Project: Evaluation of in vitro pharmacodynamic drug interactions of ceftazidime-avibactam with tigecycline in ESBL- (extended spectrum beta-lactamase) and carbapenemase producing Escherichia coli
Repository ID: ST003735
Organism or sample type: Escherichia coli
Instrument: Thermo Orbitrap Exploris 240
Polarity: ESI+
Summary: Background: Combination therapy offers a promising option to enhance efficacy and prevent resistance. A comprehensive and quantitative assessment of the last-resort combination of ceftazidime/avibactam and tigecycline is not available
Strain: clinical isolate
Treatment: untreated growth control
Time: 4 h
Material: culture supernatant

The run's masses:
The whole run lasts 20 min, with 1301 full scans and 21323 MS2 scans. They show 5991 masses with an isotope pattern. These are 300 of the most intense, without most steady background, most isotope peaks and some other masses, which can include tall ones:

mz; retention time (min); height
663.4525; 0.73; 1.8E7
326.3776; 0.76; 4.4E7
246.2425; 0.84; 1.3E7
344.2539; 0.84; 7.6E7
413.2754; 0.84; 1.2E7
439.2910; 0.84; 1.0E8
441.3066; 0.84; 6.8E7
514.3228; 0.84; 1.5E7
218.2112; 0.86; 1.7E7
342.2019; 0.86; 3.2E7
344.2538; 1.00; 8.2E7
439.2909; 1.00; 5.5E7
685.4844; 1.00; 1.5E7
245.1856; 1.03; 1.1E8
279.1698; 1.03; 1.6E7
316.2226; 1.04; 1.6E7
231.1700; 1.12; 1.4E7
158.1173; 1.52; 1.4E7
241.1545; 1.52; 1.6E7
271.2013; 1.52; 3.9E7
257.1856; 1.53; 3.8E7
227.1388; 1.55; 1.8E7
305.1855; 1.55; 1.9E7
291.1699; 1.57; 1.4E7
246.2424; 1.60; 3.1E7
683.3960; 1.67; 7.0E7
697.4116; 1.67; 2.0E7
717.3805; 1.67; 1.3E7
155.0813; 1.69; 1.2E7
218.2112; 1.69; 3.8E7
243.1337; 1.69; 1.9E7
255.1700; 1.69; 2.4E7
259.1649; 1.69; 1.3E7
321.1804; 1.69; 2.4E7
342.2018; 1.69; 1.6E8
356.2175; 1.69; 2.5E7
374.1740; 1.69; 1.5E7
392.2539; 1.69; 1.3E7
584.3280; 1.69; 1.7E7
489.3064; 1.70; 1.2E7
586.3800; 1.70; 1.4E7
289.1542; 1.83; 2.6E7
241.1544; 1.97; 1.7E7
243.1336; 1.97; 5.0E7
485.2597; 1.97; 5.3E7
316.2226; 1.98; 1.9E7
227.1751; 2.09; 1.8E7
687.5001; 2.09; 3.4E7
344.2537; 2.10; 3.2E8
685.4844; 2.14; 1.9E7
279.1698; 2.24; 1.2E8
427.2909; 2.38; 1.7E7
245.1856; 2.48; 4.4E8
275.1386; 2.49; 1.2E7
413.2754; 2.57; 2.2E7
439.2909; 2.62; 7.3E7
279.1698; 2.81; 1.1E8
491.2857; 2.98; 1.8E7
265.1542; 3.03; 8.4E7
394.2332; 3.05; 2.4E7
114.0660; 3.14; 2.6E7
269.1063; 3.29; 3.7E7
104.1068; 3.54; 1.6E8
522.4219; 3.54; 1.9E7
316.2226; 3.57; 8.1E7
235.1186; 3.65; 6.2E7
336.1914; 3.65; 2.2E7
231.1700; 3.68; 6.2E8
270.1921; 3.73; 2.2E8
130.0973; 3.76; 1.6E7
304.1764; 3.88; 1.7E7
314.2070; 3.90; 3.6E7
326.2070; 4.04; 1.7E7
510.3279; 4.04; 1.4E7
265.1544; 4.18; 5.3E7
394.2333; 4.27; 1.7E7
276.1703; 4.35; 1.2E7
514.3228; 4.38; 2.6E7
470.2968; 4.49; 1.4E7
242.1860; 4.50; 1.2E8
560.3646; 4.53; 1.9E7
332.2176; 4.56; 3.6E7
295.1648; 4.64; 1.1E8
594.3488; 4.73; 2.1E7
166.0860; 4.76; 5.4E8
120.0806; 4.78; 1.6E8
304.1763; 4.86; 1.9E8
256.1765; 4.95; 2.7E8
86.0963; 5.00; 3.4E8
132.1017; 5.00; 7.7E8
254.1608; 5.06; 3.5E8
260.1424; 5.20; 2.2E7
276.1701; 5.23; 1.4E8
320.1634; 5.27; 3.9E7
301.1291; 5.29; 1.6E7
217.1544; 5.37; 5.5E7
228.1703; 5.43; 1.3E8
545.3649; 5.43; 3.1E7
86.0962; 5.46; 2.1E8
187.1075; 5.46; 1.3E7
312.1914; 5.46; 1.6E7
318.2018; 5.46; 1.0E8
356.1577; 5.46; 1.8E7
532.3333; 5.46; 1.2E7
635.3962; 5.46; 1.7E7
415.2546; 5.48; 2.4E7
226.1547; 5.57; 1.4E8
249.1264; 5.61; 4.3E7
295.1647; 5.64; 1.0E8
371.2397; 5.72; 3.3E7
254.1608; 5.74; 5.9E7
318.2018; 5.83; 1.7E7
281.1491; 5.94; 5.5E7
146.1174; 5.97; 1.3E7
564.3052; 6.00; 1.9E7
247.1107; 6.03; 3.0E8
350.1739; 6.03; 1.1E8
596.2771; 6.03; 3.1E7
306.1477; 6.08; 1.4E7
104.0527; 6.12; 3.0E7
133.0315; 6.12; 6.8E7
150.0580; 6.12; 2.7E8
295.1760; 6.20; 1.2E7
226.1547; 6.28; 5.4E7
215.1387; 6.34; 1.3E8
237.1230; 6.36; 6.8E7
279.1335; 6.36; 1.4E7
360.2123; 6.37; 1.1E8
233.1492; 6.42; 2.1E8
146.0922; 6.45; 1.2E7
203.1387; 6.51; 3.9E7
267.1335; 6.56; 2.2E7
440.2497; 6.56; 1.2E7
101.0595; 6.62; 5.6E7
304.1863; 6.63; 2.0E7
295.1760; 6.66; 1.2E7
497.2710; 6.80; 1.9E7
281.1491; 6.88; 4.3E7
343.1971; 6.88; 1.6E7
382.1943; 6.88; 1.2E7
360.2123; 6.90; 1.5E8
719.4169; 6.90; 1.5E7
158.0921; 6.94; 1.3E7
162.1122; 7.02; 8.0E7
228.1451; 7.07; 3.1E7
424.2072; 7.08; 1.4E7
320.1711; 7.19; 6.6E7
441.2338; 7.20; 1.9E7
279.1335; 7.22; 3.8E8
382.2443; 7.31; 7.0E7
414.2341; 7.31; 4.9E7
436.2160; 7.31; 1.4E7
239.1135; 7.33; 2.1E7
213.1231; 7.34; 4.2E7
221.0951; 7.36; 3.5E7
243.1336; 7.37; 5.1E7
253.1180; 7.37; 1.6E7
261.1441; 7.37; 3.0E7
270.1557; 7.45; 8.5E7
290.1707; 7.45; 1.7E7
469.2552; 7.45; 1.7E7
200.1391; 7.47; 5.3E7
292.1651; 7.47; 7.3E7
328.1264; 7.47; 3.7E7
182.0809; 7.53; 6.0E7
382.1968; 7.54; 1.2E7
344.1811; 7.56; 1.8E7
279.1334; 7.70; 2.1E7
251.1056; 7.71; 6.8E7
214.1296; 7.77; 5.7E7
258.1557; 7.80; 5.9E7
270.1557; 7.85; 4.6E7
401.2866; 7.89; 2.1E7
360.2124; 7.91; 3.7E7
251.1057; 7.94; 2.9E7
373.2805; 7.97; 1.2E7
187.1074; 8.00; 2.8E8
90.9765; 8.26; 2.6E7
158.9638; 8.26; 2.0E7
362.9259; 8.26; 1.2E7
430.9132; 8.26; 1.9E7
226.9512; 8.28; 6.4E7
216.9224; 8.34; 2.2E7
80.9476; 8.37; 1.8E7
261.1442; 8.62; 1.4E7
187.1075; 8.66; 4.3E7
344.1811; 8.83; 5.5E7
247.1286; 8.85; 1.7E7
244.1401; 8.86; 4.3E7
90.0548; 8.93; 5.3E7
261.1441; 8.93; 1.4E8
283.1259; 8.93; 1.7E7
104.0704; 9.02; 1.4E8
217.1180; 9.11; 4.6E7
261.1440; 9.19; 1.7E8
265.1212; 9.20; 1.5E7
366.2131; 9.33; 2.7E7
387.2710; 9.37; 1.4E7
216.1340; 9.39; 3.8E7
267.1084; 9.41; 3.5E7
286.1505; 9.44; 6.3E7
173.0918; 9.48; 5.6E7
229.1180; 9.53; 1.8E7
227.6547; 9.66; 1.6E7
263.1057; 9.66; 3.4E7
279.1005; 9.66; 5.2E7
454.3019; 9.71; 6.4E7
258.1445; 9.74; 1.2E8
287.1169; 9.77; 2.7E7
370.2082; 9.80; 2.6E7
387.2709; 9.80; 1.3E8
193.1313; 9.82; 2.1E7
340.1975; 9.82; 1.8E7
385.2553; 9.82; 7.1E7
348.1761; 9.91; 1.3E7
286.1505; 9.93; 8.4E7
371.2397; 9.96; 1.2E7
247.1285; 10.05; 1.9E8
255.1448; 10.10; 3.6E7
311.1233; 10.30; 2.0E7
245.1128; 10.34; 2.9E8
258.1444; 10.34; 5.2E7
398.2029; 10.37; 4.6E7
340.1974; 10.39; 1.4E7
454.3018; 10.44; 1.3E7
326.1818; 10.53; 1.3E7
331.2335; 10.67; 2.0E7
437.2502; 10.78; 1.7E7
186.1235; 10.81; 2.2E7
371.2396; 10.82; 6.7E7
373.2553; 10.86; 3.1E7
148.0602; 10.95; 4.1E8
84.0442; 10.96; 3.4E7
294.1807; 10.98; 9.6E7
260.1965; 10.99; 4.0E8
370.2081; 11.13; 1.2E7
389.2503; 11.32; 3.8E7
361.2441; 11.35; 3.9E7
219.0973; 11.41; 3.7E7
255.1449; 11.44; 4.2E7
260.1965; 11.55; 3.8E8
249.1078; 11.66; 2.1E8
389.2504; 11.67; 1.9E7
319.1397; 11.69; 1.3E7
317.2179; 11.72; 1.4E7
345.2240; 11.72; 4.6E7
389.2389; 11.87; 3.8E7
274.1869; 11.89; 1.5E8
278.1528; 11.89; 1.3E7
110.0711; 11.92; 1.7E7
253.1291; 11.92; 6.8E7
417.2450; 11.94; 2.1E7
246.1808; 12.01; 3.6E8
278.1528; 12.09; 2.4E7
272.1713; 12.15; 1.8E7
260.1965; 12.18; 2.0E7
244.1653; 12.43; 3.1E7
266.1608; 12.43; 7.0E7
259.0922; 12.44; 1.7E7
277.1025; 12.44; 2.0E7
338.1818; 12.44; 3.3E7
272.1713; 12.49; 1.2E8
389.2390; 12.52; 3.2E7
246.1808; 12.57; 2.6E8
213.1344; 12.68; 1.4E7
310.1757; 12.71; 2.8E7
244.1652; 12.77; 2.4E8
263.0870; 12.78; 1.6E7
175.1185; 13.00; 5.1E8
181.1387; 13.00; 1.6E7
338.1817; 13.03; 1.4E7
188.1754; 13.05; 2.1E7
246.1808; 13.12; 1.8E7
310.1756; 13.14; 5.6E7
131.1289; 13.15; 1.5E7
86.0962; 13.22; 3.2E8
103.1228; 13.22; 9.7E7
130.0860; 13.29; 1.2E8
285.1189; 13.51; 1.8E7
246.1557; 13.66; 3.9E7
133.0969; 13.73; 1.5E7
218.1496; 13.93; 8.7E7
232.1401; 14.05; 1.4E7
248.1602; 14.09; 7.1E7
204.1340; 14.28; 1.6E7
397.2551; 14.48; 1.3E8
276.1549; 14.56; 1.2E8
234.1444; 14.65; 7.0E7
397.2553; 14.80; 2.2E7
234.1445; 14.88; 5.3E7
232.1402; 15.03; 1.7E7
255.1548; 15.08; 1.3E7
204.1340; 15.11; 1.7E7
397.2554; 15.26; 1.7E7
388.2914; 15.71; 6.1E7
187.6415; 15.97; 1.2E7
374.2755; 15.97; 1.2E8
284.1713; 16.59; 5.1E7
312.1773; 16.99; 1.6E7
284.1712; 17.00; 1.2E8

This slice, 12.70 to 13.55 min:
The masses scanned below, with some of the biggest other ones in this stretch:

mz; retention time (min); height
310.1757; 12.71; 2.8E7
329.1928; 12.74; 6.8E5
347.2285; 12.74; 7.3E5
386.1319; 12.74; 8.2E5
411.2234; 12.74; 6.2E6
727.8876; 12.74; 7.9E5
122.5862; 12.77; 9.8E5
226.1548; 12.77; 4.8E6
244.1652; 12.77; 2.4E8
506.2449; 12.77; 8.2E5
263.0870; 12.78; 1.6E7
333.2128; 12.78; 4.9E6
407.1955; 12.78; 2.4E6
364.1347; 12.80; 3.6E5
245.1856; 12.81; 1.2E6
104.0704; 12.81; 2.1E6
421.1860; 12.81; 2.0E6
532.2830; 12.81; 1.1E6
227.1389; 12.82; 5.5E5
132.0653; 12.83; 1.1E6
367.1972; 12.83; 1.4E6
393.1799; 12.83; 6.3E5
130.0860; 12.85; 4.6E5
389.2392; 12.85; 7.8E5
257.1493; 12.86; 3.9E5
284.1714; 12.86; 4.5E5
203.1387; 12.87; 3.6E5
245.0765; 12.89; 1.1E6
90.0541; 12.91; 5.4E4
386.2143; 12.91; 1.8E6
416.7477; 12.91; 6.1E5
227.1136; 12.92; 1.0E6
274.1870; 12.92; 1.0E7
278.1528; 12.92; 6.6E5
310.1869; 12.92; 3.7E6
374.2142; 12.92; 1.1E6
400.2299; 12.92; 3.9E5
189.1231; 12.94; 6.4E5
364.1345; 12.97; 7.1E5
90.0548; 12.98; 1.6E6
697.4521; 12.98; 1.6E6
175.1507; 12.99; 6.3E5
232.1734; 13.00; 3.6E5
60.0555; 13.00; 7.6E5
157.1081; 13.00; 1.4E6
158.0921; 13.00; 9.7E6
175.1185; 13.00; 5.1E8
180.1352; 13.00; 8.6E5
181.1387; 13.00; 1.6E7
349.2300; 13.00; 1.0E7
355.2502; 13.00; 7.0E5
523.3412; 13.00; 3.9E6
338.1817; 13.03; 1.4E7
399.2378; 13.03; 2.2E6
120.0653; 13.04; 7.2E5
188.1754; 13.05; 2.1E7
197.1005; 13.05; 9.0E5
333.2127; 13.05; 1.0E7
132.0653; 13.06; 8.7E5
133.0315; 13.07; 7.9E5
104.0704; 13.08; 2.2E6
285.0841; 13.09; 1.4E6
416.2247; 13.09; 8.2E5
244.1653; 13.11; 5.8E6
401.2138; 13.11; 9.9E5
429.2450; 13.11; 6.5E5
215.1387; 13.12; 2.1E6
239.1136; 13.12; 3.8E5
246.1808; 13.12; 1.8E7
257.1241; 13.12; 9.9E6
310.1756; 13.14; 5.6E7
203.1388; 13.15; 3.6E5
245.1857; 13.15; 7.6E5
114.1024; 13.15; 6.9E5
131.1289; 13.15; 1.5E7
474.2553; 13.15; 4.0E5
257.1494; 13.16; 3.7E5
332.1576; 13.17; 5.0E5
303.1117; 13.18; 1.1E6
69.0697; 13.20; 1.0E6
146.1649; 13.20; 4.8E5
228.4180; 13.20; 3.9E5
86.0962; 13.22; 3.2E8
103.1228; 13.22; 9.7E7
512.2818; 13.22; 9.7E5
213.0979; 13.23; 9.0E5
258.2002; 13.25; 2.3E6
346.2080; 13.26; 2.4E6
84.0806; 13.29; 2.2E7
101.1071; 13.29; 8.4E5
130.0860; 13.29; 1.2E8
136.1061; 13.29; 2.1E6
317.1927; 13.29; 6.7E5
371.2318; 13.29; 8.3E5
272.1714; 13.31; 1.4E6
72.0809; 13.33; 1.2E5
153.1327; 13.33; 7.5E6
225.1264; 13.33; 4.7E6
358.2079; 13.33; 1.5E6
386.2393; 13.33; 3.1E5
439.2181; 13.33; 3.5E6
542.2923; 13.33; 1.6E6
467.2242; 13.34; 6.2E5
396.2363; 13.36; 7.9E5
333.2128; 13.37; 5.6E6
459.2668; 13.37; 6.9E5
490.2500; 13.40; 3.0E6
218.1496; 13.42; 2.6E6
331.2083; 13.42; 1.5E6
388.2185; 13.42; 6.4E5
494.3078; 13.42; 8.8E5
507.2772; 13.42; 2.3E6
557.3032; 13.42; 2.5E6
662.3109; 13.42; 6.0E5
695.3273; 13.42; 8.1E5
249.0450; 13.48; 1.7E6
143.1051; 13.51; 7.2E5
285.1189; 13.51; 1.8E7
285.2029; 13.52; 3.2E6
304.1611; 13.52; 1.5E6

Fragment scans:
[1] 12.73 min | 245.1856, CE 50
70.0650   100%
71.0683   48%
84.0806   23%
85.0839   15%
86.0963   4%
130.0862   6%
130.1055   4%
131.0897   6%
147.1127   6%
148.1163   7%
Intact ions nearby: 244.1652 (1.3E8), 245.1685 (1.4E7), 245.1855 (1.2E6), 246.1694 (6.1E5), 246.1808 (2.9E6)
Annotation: Likely formula C12H24N2O3 ([M+H]+, ion C12H25N2O3+). Estimated probability 0.73. Class: Carboxylic acids and derivatives. The spectrum may be mixed.
Peak assignments:
  70.0650 C4H8N+ (C8H17NO3 lost)
  84.0806 C5H10N+ (C7H15NO3 lost)
  86.0963 C5H12N+ (C7H13NO3 lost)
  130.0862 C6H12NO2+ (C6H13NO lost)
  147.1127 C6H15N2O2+ (C6H10O lost)
Chance of each structure for C12H24N2O3 [M+H]+:
  6-amino-2-(hexanoylamino)hexanoic acid, CCCCCC(=O)NC(CCCCN)C(=O)O (0.11)
  Ornithine-C7:0, CCCCCCC(=O)NC(CCCN)C(=O)O (0.05)
  not listed (0.84)

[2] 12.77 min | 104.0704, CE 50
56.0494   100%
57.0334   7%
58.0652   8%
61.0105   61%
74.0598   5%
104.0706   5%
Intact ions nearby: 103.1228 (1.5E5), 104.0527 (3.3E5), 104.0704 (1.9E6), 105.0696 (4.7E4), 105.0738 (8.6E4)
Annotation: Likely formula C4H9NO2 ([M+H]+, ion C4H10NO2+). Estimated probability 0.86.
Peak assignments:
  56.0494 C3H6N+ (CH4O2 lost)
  57.0334 C3H5O+ (CH5NO lost)
  58.0652 C3H8N+ (CH2O2 lost)
  74.0598 C3H8NO+ (CH2O lost)
  104.0706 precursor
Chance of each structure for C4H9NO2 [M+H]+:
  (3-aminooxetan-3-yl)methanol, NC1(CO)COC1 (0.11)
  not listed (0.89)

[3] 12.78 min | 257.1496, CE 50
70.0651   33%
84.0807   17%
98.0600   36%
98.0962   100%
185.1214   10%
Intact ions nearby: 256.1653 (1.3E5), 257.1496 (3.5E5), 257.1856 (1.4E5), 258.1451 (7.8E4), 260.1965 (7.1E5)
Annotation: Likely formula C12H20N2O4 ([M+H]+, ion C12H21N2O4+). Estimated probability 0.75. Class: Carboxylic acids and derivatives.
Peak assignments:
  70.0651 C4H8N+ (C8H13NO4 lost)
  84.0807 C5H10N+ (C7H11NO4 lost)
  98.0600 C5H8NO+ (C7H13NO3 lost)
  98.0962 C6H12N+ (C6H9NO4 lost)
Chance of each structure for C12H20N2O4 [M+H]+:
  CCC(C)C(NC(=O)CN1CCCC1=O)C(=O)O (0.10)
  CC(C)CC(NC(=O)C1CCCN1C=O)C(=O)O (in silico) (0.06)
  CCC(C)C(NC(=O)C1CCCN1C=O)C(=O)O (in silico) (0.05)
  CC(C)CC(NC(=O)CN1CCCC1=O)C(=O)O (0.03)
  not listed (0.76)

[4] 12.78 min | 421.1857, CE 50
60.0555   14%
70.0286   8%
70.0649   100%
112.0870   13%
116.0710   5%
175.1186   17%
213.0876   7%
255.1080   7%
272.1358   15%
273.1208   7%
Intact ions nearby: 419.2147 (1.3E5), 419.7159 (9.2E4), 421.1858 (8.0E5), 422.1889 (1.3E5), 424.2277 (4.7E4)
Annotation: Tentatively Arg-Asp-Met, CSCCC(NC(=O)C(CC(=O)O)NC(=O)C(N)CCCN=C(N)N)C(=O)O or a related isomer (C15H28N6O6S, [M+H]+). Estimated probability 0.59. Class: Polypeptides.
Peak assignments:
  70.0286 C3H4NO+
  70.0649 C4H8N+
  112.0870 C5H10N3+
  116.0710 C5H10NO2+
  175.1186 C6H15N4O2+
  255.1080 C10H15N4O4+ (C5H14N2O2S lost)
  272.1358 C10H18N5O4+ (C5H11NO2S lost)

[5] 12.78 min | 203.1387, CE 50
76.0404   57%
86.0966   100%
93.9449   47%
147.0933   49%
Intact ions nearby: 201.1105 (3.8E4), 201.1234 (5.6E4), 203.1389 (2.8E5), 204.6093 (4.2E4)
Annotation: Likely formula C9H18N2O3 ([M+H]+, ion C9H19N2O3+).

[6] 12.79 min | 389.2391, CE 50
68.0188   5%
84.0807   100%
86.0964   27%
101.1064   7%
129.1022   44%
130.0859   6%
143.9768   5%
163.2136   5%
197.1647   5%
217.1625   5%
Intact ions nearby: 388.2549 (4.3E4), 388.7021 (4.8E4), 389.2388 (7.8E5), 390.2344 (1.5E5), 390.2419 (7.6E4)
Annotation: Tentatively Lys-Ile-Glu, CCC(C)C(NC(=O)C(N)CCCCN)C(=O)NC(CCC(=O)O)C(=O)O or a related isomer (C17H32N4O6, [M+H]+). Estimated probability 0.51. Class: Polypeptides.
Peak assignments:
  84.0807 C5H10N+
  86.0964 C5H12N+
  101.1064 C5H13N2+
  129.1022 C6H13N2O+
  130.0859 C6H12NO2+
  197.1647 C11H21N2O+ (C6H12N2O5 lost)
Chance of each structure for C17H32N4O6 [M+H]+:
  Lys-Ile-Glu, CCC(C)C(NC(=O)C(N)CCCCN)C(=O)NC(CCC(=O)O)C(=O)O (0.30)
  Lys-Leu-Glu, CC(C)CC(NC(=O)C(N)CCCCN)C(=O)NC(CCC(=O)O)C(=O)O (0.11)
  not listed (0.59)

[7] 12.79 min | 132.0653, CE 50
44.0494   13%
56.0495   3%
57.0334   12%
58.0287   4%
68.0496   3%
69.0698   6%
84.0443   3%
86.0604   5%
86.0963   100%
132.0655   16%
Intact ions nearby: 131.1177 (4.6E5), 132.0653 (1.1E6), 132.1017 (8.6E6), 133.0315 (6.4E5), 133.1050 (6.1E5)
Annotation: The ion is C5H10NO3+. Much of the strong signal is not assigned to this ion. The spectrum may be mixed.

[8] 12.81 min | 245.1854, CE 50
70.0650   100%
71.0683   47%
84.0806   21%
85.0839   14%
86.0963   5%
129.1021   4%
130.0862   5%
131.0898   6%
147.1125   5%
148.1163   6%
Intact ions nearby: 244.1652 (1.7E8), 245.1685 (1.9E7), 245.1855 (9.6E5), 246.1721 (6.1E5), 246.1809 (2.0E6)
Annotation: Likely formula C12H24N2O3 ([M+H]+, ion C12H25N2O3+). Estimated probability 0.73. Class: Carboxylic acids and derivatives. The spectrum may be mixed.
Peak assignments:
  70.0650 C4H8N+ (C8H17NO3 lost)
  84.0806 C5H10N+ (C7H15NO3 lost)
  86.0963 C5H12N+ (C7H13NO3 lost)
  129.1021 C6H13N2O+ (C6H12O2 lost)
  130.0862 C6H12NO2+ (C6H13NO lost)
  147.1125 C6H15N2O2+ (C6H10O lost)
Chance of each structure for C12H24N2O3 [M+H]+:
  6-amino-2-(hexanoylamino)hexanoic acid, CCCCCC(=O)NC(CCCCN)C(=O)O (0.11)
  Ornithine-C7:0, CCCCCCC(=O)NC(CCCN)C(=O)O (0.05)
  not listed (0.84)

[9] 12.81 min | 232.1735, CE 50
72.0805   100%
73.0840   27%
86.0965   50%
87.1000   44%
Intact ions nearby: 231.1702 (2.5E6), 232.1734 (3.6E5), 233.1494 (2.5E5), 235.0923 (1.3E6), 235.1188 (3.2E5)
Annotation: Tentatively ValylIsoleucine, CCC(C)C(NC(=O)C(N)C(C)C)C(=O)O or a related isomer (C11H22N2O3, [M+H]+). Estimated probability 0.51. Class: Carboxylic acids and derivatives. What was isolated is the M+1 isotope of that ion.

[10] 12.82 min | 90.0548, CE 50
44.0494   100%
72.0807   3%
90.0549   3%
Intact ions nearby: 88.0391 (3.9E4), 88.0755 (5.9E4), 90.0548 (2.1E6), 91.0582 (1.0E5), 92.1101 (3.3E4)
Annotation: Tentatively Alanine, CC(N)C(=O)O (C3H7NO2, [M+H]+). Estimated probability 0.51. Class: Carboxylic acids and derivatives.
Peak assignments:
  44.0494 C2H6N+ (CH2O2 lost)
  90.0549 precursor
Chance of each structure for C3H7NO2 [M+H]+:
  Alanine, CC(N)C(=O)O (0.51)
  Sarcosine, CNCC(=O)O (0.13)
  not listed (0.36)

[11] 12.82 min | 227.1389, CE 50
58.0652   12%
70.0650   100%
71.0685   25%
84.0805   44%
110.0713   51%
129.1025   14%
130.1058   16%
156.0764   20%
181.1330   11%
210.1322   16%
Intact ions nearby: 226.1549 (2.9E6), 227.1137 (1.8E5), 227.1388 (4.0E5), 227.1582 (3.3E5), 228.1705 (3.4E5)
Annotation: Likely formula C11H18N2O3 ([M+H]+, ion C11H19N2O3+). Estimated probability 0.88. Class: Carboxylic acids and derivatives. The spectrum may be mixed.
Peak assignments:
  58.0652 C3H8N+ (C8H11NO3 lost)
  70.0650 C4H8N+ (C7H11NO3 lost)
  84.0805 C5H10N+ (C6H9NO3 lost)
  129.1025 C6H13N2O+ (C5H6O2 lost)
  181.1330 C10H17N2O+ (CH2O2 lost)

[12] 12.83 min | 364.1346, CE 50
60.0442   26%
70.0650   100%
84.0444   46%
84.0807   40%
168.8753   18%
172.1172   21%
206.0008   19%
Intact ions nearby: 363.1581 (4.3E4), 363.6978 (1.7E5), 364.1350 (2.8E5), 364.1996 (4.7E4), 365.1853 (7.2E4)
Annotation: Tentatively Ser-Glu-Glu, NC(CO)C(=O)NC(CCC(=O)O)C(=O)NC(CCC(=O)O)C(=O)O or a related isomer (C13H21N3O9, [M+H]+). This scan alone may not settle the call. Estimated probability 0.58.
Peak assignments:
  60.0442 C2H6NO+
  70.0650 C4H8N+
  84.0444 C4H6NO+
  84.0807 C5H10N+

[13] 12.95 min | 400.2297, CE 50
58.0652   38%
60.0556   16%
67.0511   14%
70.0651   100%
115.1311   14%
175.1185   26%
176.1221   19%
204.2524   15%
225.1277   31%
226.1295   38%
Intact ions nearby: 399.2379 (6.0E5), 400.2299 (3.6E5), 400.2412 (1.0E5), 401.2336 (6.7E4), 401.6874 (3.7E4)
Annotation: Likely formula C16H29N7O5 ([M+H]+, ion C16H30N7O5+). Estimated probability 0.78. Class: Polypeptides. This scan alone may not settle the call.
Peak assignments:
  58.0652 C3H8N+
  70.0651 C4H8N+
  175.1185 C6H15N4O2+
  226.1295 C9H16N5O2+ (C7H14N2O3 lost)

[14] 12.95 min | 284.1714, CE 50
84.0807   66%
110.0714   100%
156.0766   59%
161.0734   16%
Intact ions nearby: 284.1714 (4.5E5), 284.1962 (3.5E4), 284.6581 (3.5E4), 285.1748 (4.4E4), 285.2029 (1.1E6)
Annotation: Likely lysylhistidine, NCCCCC(N)C(=O)NC(Cc1cnc[nH]1)C(=O)O or a close isomer (C12H21N5O3, [M+H]+). Estimated probability 0.71. Class: Carboxylic acids and derivatives.
Peak assignments:
  84.0807 C5H10N+
  110.0714 C5H8N3+ (C7H14N2O3 lost)
  156.0766 C6H10N3O2+ (C6H12N2O lost)

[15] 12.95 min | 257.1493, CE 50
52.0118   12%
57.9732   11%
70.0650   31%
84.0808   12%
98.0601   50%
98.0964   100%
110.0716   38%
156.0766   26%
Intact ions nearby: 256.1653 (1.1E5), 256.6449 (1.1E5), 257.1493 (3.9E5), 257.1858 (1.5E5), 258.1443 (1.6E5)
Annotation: Likely formula C12H20N2O4 ([M+H]+, ion C12H21N2O4+). Estimated probability 0.72. Class: Carboxylic acids and derivatives.
Peak assignments:
  70.0650 C4H8N+ (C8H13NO4 lost)
  84.0808 C5H10N+ (C7H11NO4 lost)
  98.0601 C5H8NO+ (C7H13NO3 lost)
  98.0964 C6H12N+ (C6H9NO4 lost)
Chance of each structure for C12H20N2O4 [M+H]+:
  CCC(C)C(NC(=O)CN1CCCC1=O)C(=O)O (0.10)
  CC(C)CC(NC(=O)C1CCCN1C=O)C(=O)O (in silico) (0.06)
  CCC(C)C(NC(=O)C1CCCN1C=O)C(=O)O (in silico) (0.05)
  CC(C)CC(NC(=O)CN1CCCC1=O)C(=O)O (0.03)
  not listed (0.76)

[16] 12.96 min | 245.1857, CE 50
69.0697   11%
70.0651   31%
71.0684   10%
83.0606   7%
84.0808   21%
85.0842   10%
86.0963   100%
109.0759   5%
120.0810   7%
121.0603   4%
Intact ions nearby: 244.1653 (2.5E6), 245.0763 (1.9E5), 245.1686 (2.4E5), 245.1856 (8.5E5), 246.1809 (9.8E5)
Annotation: Tentatively H-Leu-Ile-OH, CCC(C)C(NC(=O)C(N)CC(C)C)C(=O)O or a related isomer (C12H24N2O3, [M+H]+). Estimated probability 0.55. Class: Carboxylic acids and derivatives.
Peak assignments:
  69.0697 C5H9+ (C7H16N2O3 lost)
  70.0651 C4H8N+ (C8H17NO3 lost)
  83.0606 C4H7N2+ (C8H18O3 lost)
  84.0808 C5H10N+ (C7H15NO3 lost)
  86.0963 C5H12N+ (C7H13NO3 lost)
  109.0759 C6H9N2+
  120.0810 C8H10N+
  121.0603 C3H9N2O3+ (C9H16 lost)

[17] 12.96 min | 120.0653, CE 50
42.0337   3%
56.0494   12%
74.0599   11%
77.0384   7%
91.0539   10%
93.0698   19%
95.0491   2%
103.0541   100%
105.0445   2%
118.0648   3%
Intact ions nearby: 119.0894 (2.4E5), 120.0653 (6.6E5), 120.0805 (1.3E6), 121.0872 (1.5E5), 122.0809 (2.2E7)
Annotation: The ion is C4H10NO3+. The spectrum may be mixed.

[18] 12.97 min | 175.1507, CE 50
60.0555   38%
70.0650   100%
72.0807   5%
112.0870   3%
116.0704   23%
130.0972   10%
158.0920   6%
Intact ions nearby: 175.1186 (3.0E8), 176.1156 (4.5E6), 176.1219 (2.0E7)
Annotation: No confident formula. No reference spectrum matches. The spectrum may be mixed.

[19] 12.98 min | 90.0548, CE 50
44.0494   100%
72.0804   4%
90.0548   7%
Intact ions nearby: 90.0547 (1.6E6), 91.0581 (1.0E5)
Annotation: Tentatively Alanine, CC(N)C(=O)O (C3H7NO2, [M+H]+). Estimated probability 0.51. Class: Carboxylic acids and derivatives.
Peak assignments:
  44.0494 C2H6N+ (CH2O2 lost)
  90.0548 precursor
Chance of each structure for C3H7NO2 [M+H]+:
  Alanine, CC(N)C(=O)O (0.51)
  Sarcosine, CNCC(=O)O (0.13)
  not listed (0.36)

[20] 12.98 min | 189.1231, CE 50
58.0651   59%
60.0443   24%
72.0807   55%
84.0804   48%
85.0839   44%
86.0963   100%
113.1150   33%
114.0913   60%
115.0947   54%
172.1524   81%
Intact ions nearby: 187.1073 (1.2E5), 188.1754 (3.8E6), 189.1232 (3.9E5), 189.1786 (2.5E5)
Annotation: Ion formula probably C8H17N2O3+. Estimated probability 0.84.
Peak assignments:
  58.0651 C3H8N+ (C5H9NO3 lost)
  60.0443 C2H6NO+ (C6H11NO2 lost)
  72.0807 C4H10N+ (C4H7NO3 lost)
  84.0804 C5H10N+ (C3H7NO3 lost)
  86.0963 C5H12N+ (C3H5NO3 lost)
  114.0913 C6H12NO+ (C2H5NO2 lost)

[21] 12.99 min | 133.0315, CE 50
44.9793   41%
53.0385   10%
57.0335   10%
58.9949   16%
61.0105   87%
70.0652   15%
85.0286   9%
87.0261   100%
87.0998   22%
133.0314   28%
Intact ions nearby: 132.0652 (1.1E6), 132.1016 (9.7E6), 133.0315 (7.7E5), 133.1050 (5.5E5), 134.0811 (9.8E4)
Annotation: Losses from the precursor: CH2O2 to 87.0261. Small ions: 85.0286 C4H5O2+, 57.0335 C3H5O+, 53.0385 C4H5+. No confident formula. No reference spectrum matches.

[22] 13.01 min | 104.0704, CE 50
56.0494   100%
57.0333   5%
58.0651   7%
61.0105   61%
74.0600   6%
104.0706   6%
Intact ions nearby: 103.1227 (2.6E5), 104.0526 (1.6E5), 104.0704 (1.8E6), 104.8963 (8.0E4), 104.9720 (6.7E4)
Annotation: Likely formula C4H9NO2 ([M+H]+, ion C4H10NO2+). Estimated probability 0.86.
Peak assignments:
  56.0494 C3H6N+ (CH4O2 lost)
  57.0333 C3H5O+ (CH5NO lost)
  58.0651 C3H8N+ (CH2O2 lost)
  74.0600 C3H8NO+ (CH2O lost)
  104.0706 precursor
Chance of each structure for C4H9NO2 [M+H]+:
  (3-aminooxetan-3-yl)methanol, NC1(CO)COC1 (0.11)
  not listed (0.89)

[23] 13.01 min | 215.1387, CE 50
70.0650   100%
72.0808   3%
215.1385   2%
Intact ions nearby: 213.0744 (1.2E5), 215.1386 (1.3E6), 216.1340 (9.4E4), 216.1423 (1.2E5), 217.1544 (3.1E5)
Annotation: Likely H-Pro-Val-OH, CC(C)C(NC(=O)C1CCCN1)C(=O)O or a close isomer (C10H18N2O3, [M+H]+). Estimated probability 0.78. Class: Carboxylic acids and derivatives.
Peak assignments:
  70.0650 C4H8N+ (C6H11NO3 lost)
  215.1385 precursor

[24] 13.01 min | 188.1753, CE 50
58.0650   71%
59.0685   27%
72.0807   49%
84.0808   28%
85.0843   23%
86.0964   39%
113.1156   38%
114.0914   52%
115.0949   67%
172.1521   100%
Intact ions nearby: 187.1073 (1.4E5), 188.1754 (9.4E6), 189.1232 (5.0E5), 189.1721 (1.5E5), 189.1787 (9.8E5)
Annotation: Likely formula C9H21N3O ([M+H]+, ion C9H22N3O+). Much of the strong signal is not assigned to this ion.

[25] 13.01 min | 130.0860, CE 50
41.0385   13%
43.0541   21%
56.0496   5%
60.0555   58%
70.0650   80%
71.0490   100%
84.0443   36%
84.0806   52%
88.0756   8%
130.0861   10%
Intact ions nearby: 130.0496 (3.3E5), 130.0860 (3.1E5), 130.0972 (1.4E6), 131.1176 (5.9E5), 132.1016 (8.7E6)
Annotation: Likely formula C6H11NO2 ([M+H]+, ion C6H12NO2+). Estimated probability 0.86. The spectrum may be mixed.
Peak assignments:
  41.0385 C3H5+ (C3H7NO2 lost)
  43.0541 C3H7+ (C3H5NO2 lost)
  56.0496 C3H6N+ (C3H6O2 lost)
  70.0650 C4H8N+ (C2H4O2 lost)
  71.0490 C4H7O+ (C2H5NO lost)
  84.0443 C4H6NO+ (C2H6O lost)
  84.0806 C5H10N+ (CH2O2 lost)
  88.0756 C4H10NO+ (C2H2O lost)
  130.0861 precursor
Chance of each structure for C6H11NO2 [M+H]+:
  4-Acetamidobutanal, CC(=O)NCCCC=O (0.27)
  Pipecolic acid, O=C(O)C1CCCCN1 (0.04)
  not listed (0.69)

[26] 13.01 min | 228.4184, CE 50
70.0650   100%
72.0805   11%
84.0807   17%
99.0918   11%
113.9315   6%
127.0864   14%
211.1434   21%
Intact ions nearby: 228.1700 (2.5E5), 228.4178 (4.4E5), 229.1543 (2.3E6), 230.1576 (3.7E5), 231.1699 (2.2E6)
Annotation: No confident formula. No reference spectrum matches.

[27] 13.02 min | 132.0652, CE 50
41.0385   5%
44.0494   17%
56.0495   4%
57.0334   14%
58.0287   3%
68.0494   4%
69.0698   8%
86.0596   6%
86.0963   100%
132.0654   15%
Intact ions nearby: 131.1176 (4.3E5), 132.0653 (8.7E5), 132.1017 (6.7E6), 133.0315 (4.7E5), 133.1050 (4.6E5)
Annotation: The ion is C5H10NO3+. Much of the strong signal is not assigned to this ion. The spectrum may be mixed.

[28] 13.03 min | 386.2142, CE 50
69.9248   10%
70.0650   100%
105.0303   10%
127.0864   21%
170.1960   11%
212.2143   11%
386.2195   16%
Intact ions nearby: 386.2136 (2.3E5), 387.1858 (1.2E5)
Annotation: Likely formula C15H27N7O5 ([M+H]+, ion C15H28N7O5+). Estimated probability 0.91. Class: Polypeptides. This scan alone may not settle the call.
Peak assignments:
  70.0650 C4H8N+
  105.0303 C2H5N2O3+
  127.0864 C6H11N2O+
Chance of each structure for C15H27N7O5 [M+H]+:
  NCC(=O)NCC(=O)N1CCCC1C(=O)NC(CCCN=C(N)N)C(=O)O (0.11)
  not listed (0.89)

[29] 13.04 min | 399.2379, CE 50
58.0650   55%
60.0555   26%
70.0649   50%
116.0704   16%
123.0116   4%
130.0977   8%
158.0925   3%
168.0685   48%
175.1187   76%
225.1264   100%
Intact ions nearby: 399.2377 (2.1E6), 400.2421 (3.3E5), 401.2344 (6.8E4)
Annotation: Small ions: 130.0977 C5H12N3O+, 116.0704 C5H10NO2+, 70.0649 C4H8N+, 58.0650 C3H8N+. Formula candidates: C22H31N4O3+ 0.08. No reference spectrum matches.

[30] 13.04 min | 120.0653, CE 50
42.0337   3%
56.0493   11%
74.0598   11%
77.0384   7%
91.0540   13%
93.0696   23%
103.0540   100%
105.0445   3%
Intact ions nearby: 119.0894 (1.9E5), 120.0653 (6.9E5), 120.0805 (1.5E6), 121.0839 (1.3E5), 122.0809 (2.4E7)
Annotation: The ion is C4H10NO3+. The spectrum may be mixed.

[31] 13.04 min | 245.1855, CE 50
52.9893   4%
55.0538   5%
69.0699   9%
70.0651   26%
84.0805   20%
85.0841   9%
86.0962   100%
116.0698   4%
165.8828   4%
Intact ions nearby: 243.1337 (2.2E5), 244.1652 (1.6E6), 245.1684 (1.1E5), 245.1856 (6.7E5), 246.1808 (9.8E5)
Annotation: Tentatively H-Leu-Ile-OH, CCC(C)C(NC(=O)C(N)CC(C)C)C(=O)O or a related isomer (C12H24N2O3, [M+H]+). Estimated probability 0.56. Class: Carboxylic acids and derivatives.
Peak assignments:
  55.0538 C4H7+ (C8H18N2O3 lost)
  69.0699 C5H9+ (C7H16N2O3 lost)
  70.0651 C4H8N+ (C8H17NO3 lost)
  84.0805 C5H10N+ (C7H15NO3 lost)
  86.0962 C5H12N+ (C7H13NO3 lost)

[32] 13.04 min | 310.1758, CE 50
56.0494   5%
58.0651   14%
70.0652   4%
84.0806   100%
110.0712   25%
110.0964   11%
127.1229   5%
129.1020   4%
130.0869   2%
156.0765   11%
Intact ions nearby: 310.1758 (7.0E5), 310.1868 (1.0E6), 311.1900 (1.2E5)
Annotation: Likely formula C15H23N3O4 ([M+H]+, ion C15H24N3O4+). Estimated probability 0.77. The spectrum may be mixed.
Peak assignments:
  56.0494 C3H6N+
  58.0651 C3H8N+
  84.0806 C5H10N+
  110.0712 C5H8N3+
  110.0964 C7H12N+
  127.1229 C7H15N2+ (C8H9NO4 lost)
  129.1020 C6H13N2O+ (C9H11NO3 lost)
  156.0765 C6H10N3O2+ (C9H14O2 lost)

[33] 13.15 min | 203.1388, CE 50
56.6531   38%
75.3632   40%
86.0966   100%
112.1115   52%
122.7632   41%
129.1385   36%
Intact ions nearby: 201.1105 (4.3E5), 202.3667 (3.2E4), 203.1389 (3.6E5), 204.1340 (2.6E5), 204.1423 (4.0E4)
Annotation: The ion is C9H19N2O3+. Estimated probability 1.00. Class: Carboxylic acids and derivatives.
Peak assignments:
  86.0966 C5H12N+ (C4H7NO3 lost)
  112.1115 C7H14N+ (C2H5NO3 lost)
  129.1385 C7H17N2+ (C2H2O3 lost)
Chance of each structure for C9H18N2O3 [M+H]+:
  Leu-ala, CC(C)CC(N)C(=O)NC(C)C(=O)O (0.09)
  Ala-Ile, CCC(C)C(NC(=O)C(C)N)C(=O)O (0.03)
  not listed (0.88)

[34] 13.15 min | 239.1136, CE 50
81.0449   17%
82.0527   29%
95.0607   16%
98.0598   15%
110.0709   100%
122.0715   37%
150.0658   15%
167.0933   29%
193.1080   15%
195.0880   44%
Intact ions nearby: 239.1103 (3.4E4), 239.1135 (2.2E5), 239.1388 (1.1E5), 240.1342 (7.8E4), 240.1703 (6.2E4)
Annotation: Likely formula C10H14N4O3 ([M+H]+, ion C10H15N4O3+). Estimated probability 0.84. Class: Carboxylic acids and derivatives.
Peak assignments:
  81.0449 C4H5N2+ (C6H10N2O3 lost)
  95.0607 C5H7N2+ (C5H8N2O3 lost)
  98.0598 C5H8NO+ (C5H7N3O2 lost)
  110.0709 C5H8N3+ (C5H7NO3 lost)
  122.0715 C6H8N3+ (C4H7NO3 lost)
  150.0658 C7H8N3O+ (C3H7NO2 lost)
  167.0933 C7H11N4O+ (C3H4O2 lost)
  193.1080 C9H13N4O+ (CH2O2 lost)
  195.0880 C8H11N4O2+ (C2H4O lost)
Chance of each structure:
  CC(O)C1NC(=O)C(Cc2cnc[nH]2)NC1=O as [M+H]+ (in silico) (0.13)
  Thr-His, CC(O)C(N)C(=O)NC(Cc1cnc[nH]1)C(=O)O as [M+H-H2O]+ (0.10)
  not listed (0.77)

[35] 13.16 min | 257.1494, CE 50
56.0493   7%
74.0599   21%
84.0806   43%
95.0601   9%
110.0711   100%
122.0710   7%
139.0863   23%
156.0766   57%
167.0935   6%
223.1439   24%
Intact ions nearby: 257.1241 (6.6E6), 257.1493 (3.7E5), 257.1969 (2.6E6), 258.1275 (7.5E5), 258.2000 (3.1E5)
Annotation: The ion is C12H21N2O4+. This scan alone may not settle the call. The spectrum may be mixed.

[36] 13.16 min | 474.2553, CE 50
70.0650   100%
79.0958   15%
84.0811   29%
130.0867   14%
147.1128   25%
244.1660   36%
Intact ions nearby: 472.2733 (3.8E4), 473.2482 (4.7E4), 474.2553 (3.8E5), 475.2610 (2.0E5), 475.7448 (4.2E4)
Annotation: Small ions: 147.1128 C6H15N2O2+, 84.0811 C5H10N+, 70.0650 C4H8N+. No confident formula. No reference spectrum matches.

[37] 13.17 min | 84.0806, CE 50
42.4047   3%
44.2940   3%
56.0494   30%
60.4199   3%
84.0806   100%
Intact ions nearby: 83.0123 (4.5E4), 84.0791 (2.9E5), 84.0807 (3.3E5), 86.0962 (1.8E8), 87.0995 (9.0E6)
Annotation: Likely formula C5H9N ([M+H]+, ion C5H10N+). This scan alone may not settle the call. Estimated probability 0.78.
Peak assignments:
  56.0494 C3H6N+ (C2H4 lost)
  84.0806 precursor
Chance of each structure for C5H9N [M+H]+:
  Pentanenitrile, CCCCC#N (0.31)
  2-Methylbutyronitrile, CCC(C)C#N (0.05)
  not listed (0.64)

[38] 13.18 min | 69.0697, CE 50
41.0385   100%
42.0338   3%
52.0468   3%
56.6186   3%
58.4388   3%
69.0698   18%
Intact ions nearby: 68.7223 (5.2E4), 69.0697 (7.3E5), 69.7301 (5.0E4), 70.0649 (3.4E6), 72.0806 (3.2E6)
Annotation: Ion formula probably C5H9+. Possibly formed in the source. Estimated probability 0.80.
Peak assignments:
  41.0385 C3H5+ (C2H4 lost)
  69.0698 precursor

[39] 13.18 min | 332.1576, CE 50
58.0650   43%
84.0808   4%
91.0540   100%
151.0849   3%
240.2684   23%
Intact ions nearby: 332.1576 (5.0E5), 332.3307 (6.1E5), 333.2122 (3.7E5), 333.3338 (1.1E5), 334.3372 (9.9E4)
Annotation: Elutes with scan 32, and together they fit one molecule, C15H23N3O4, as [M+H]+ there and [M+Na]+ here. Tentatively H-Lys-Tyr-OH, NCCCCC(N)C(=O)NC(Cc1ccc(O)cc1)C(=O)O or a related isomer (C15H23N3O4, [M+Na]+). Estimated probability 0.53. Class: Carboxylic acids and derivatives. This ion alone may not settle the call. The spectrum may be mixed.
Peak assignments:
  58.0650 C3H8N+
  91.0540 C7H7+

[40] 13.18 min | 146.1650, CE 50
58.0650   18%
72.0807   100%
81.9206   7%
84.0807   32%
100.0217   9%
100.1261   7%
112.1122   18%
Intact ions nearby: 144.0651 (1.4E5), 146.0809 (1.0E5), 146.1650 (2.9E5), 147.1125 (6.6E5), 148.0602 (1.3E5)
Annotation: The ion is C7H20N3+. Estimated probability 1.00. Class: Organonitrogen compounds. Possibly formed in the source.
Peak assignments:
  58.0650 C3H8N+ (C4H12N2 lost)
  72.0807 C4H10N+ (C3H10N2 lost)

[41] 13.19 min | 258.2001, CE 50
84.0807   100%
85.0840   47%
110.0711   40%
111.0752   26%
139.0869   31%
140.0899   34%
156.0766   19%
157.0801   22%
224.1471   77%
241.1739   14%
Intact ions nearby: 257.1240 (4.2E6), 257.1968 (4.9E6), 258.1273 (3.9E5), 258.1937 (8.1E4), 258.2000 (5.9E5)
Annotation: Ion formula probably C12H25N4O2+. What was isolated is the M+1 isotope of that ion.

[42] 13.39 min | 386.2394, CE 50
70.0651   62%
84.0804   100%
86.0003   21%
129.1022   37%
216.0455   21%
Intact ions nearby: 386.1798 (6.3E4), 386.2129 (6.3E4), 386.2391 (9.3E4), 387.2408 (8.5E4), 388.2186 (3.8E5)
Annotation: Small ions: 129.1022 C6H13N2O+, 84.0804 C5H10N+, 70.0651 C4H8N+. No confident formula. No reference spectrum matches. The spectrum may be mixed.

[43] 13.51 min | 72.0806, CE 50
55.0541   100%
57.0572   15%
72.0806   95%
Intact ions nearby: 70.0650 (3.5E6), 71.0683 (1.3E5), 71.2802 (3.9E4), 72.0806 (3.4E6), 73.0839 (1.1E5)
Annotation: The ion is C4H10N+. Estimated probability 1.00.
Peak assignments:
  55.0541 C4H7+ (NH3 lost)
  72.0806 precursor

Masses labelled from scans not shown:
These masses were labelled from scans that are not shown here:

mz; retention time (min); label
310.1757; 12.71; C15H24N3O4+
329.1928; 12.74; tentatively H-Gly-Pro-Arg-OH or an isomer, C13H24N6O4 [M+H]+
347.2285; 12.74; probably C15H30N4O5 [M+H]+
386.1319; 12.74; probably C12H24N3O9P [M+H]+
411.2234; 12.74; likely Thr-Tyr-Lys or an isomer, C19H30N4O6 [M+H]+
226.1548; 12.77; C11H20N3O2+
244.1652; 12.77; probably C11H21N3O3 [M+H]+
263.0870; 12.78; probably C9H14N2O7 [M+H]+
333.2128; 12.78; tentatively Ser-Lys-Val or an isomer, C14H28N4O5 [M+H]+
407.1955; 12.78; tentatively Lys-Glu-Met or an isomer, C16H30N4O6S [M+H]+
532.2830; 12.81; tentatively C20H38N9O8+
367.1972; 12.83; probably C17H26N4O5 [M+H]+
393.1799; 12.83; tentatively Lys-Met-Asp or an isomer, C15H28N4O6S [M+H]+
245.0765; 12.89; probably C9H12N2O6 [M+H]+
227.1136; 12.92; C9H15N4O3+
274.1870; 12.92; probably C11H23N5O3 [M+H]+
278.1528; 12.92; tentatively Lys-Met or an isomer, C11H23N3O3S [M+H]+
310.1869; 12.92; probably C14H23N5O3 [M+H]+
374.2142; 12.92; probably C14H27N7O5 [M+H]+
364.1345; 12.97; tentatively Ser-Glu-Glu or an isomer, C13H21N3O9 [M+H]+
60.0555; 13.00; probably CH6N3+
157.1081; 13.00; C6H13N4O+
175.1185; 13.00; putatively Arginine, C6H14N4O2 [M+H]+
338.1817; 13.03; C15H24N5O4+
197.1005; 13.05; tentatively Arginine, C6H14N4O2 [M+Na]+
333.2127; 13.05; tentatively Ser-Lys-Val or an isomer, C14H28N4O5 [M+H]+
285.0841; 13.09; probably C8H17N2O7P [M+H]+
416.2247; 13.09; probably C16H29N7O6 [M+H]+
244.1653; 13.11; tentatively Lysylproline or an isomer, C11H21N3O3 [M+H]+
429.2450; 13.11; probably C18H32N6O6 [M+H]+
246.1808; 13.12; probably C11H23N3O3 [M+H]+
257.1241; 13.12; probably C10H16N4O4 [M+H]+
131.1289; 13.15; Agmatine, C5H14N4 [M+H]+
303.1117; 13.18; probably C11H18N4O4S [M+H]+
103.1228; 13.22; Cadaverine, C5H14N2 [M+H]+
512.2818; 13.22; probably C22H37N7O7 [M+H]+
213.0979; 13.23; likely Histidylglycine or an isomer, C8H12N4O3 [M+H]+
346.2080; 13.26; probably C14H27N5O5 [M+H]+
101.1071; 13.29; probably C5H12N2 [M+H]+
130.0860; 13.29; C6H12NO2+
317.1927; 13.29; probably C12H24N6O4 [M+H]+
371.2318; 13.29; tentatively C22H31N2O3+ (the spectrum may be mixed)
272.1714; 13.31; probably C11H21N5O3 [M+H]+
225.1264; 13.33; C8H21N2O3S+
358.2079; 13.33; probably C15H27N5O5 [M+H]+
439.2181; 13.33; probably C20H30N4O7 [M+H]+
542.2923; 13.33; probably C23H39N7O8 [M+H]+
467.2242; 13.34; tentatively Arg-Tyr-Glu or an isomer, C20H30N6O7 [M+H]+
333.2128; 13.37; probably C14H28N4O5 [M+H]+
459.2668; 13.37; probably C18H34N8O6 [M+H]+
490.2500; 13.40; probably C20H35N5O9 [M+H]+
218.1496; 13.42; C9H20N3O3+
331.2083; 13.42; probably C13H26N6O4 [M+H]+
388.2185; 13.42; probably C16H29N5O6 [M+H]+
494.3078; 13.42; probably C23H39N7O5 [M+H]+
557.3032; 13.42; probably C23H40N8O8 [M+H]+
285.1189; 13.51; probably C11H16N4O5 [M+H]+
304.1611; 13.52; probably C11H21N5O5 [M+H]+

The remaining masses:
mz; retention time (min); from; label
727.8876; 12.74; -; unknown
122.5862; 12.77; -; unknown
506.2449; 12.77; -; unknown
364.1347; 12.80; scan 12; tentatively Ser-Glu-Glu or an isomer, C13H21N3O9 [M+H]+
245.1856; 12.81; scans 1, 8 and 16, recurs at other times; tentatively H-Leu-Ile-OH or an isomer, C12H24N2O3 [M+H]+ (perhaps background, or a peak's tail)
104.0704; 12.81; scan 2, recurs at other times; probably C4H9NO2 [M+H]+ (perhaps background, or a peak's tail)
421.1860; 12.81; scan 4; tentatively Arg-Asp-Met or an isomer, C15H28N6O6S [M+H]+
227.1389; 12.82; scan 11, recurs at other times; probably C11H18N2O3 [M+H]+ (the spectrum may be mixed) (perhaps background, or a peak's tail)
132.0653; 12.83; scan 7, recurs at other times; probably C5H10NO3+ (the spectrum may be mixed) (perhaps background, or a peak's tail)
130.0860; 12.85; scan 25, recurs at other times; probably C6H11NO2 [M+H]+ (the spectrum may be mixed) (perhaps background, or a peak's tail)
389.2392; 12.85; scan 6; tentatively Lys-Ile-Glu or an isomer, C17H32N4O6 [M+H]+
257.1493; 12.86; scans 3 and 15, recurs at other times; probably C12H20N2O4 [M+H]+ (perhaps background, or a peak's tail)
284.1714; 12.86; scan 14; likely lysylhistidine or an isomer, C12H21N5O3 [M+H]+
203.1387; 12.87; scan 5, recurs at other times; probably C9H18N2O3 [M+H]+ (perhaps background, or a peak's tail)
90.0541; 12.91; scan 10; tentatively Alanine, C3H7NO2 [M+H]+
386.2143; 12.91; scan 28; probably C15H27N7O5 [M+H]+
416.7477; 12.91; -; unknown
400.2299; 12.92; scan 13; probably C16H29N7O5 [M+H]+
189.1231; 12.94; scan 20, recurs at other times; tentatively C8H17N2O3+ (perhaps background, or a peak's tail)
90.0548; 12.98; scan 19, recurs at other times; tentatively Alanine, C3H7NO2 [M+H]+ (perhaps background, or a peak's tail)
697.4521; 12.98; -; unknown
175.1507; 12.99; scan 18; unknown
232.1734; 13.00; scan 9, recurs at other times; perhaps an isotope peak of C11H23N2O3+ (perhaps background, or a peak's tail)
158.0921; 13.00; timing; probably [M+H-NH3]+ of the molecule that gives 175.1185 (putatively Arginine)
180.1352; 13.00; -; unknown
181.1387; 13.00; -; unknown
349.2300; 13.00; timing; probably [2M+H]+ of the molecule that gives 175.1185 (putatively Arginine)
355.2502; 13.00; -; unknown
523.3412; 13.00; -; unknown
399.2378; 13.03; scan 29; unknown
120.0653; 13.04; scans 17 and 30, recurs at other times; probably C4H10NO3+ (the spectrum may be mixed) (perhaps background, or a peak's tail)
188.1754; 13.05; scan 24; probably C9H21N3O [M+H]+ (the spectrum may be mixed)
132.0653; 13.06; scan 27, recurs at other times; probably C5H10NO3+ (the spectrum may be mixed) (perhaps background, or a peak's tail)
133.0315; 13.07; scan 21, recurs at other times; unknown (perhaps background, or a peak's tail)
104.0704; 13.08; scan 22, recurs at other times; probably C4H9NO2 [M+H]+ (perhaps background, or a peak's tail)
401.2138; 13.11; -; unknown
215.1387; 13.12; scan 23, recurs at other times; likely H-Pro-Val-OH or an isomer, C10H18N2O3 [M+H]+ (perhaps background, or a peak's tail)
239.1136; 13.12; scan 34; probably C10H14N4O3 [M+H]+
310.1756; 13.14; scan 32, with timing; probably [M+H]+ of the molecule that gives 332.1576 (tentatively H-Lys-Tyr-OH or an isomer)
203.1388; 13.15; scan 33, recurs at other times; C9H19N2O3+ (perhaps background, or a peak's tail)
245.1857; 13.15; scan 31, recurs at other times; tentatively H-Leu-Ile-OH or an isomer, C12H24N2O3 [M+H]+ (perhaps background, or a peak's tail)
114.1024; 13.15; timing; probably [M+H-NH3]+ of the molecule that gives 131.1289 (Agmatine)
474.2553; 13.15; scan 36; unknown
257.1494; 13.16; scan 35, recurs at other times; probably C12H21N2O4+ (the spectrum may be mixed) (perhaps background, or a peak's tail)
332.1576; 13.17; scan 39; tentatively H-Lys-Tyr-OH or an isomer, C15H23N3O4 [M+Na]+ (the spectrum may be mixed)
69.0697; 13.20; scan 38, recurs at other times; tentatively C5H9+ (perhaps background, or a peak's tail)
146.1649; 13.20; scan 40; C7H20N3+
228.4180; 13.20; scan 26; unknown
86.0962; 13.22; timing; probably [M+H-NH3]+ of the molecule that gives 103.1228 (Cadaverine)
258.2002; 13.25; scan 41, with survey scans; probably an isotope peak of 257.1969
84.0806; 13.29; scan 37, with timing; probably [M+H-NH3]+ of the molecule that gives 101.1071 (C5H12N2)
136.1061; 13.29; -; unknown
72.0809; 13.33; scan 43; C4H10N+
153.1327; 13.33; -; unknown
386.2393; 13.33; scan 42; unknown
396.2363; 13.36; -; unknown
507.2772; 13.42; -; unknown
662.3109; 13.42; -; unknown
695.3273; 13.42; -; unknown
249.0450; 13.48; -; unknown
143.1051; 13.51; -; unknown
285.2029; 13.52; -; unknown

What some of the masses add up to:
- At 13.00 min, 3 masses probably come from one molecule, putatively Arginine (C6H14N4O2): 175.1185 [M+H]+, 349.2300 [2M+H]+ and 158.0921 [M+H-NH3]+.
- At 13.15 min, 2 masses probably come from one molecule, Agmatine (C5H14N4): 131.1289 [M+H]+ and 114.1024 [M+H-NH3]+.
- At 13.17 min, 2 masses probably come from one molecule, tentatively H-Lys-Tyr-OH or an isomer (C15H23N3O4): 332.1576 [M+Na]+ and 310.1756 [M+H]+.
- At 13.22 min, 2 masses probably come from one molecule, Cadaverine (C5H14N2): 103.1228 [M+H]+ and 86.0962 [M+H-NH3]+.
- At 13.29 min, 2 masses probably come from one molecule, C5H12N2: 101.1071 [M+H]+ and 84.0806 [M+H-NH3]+.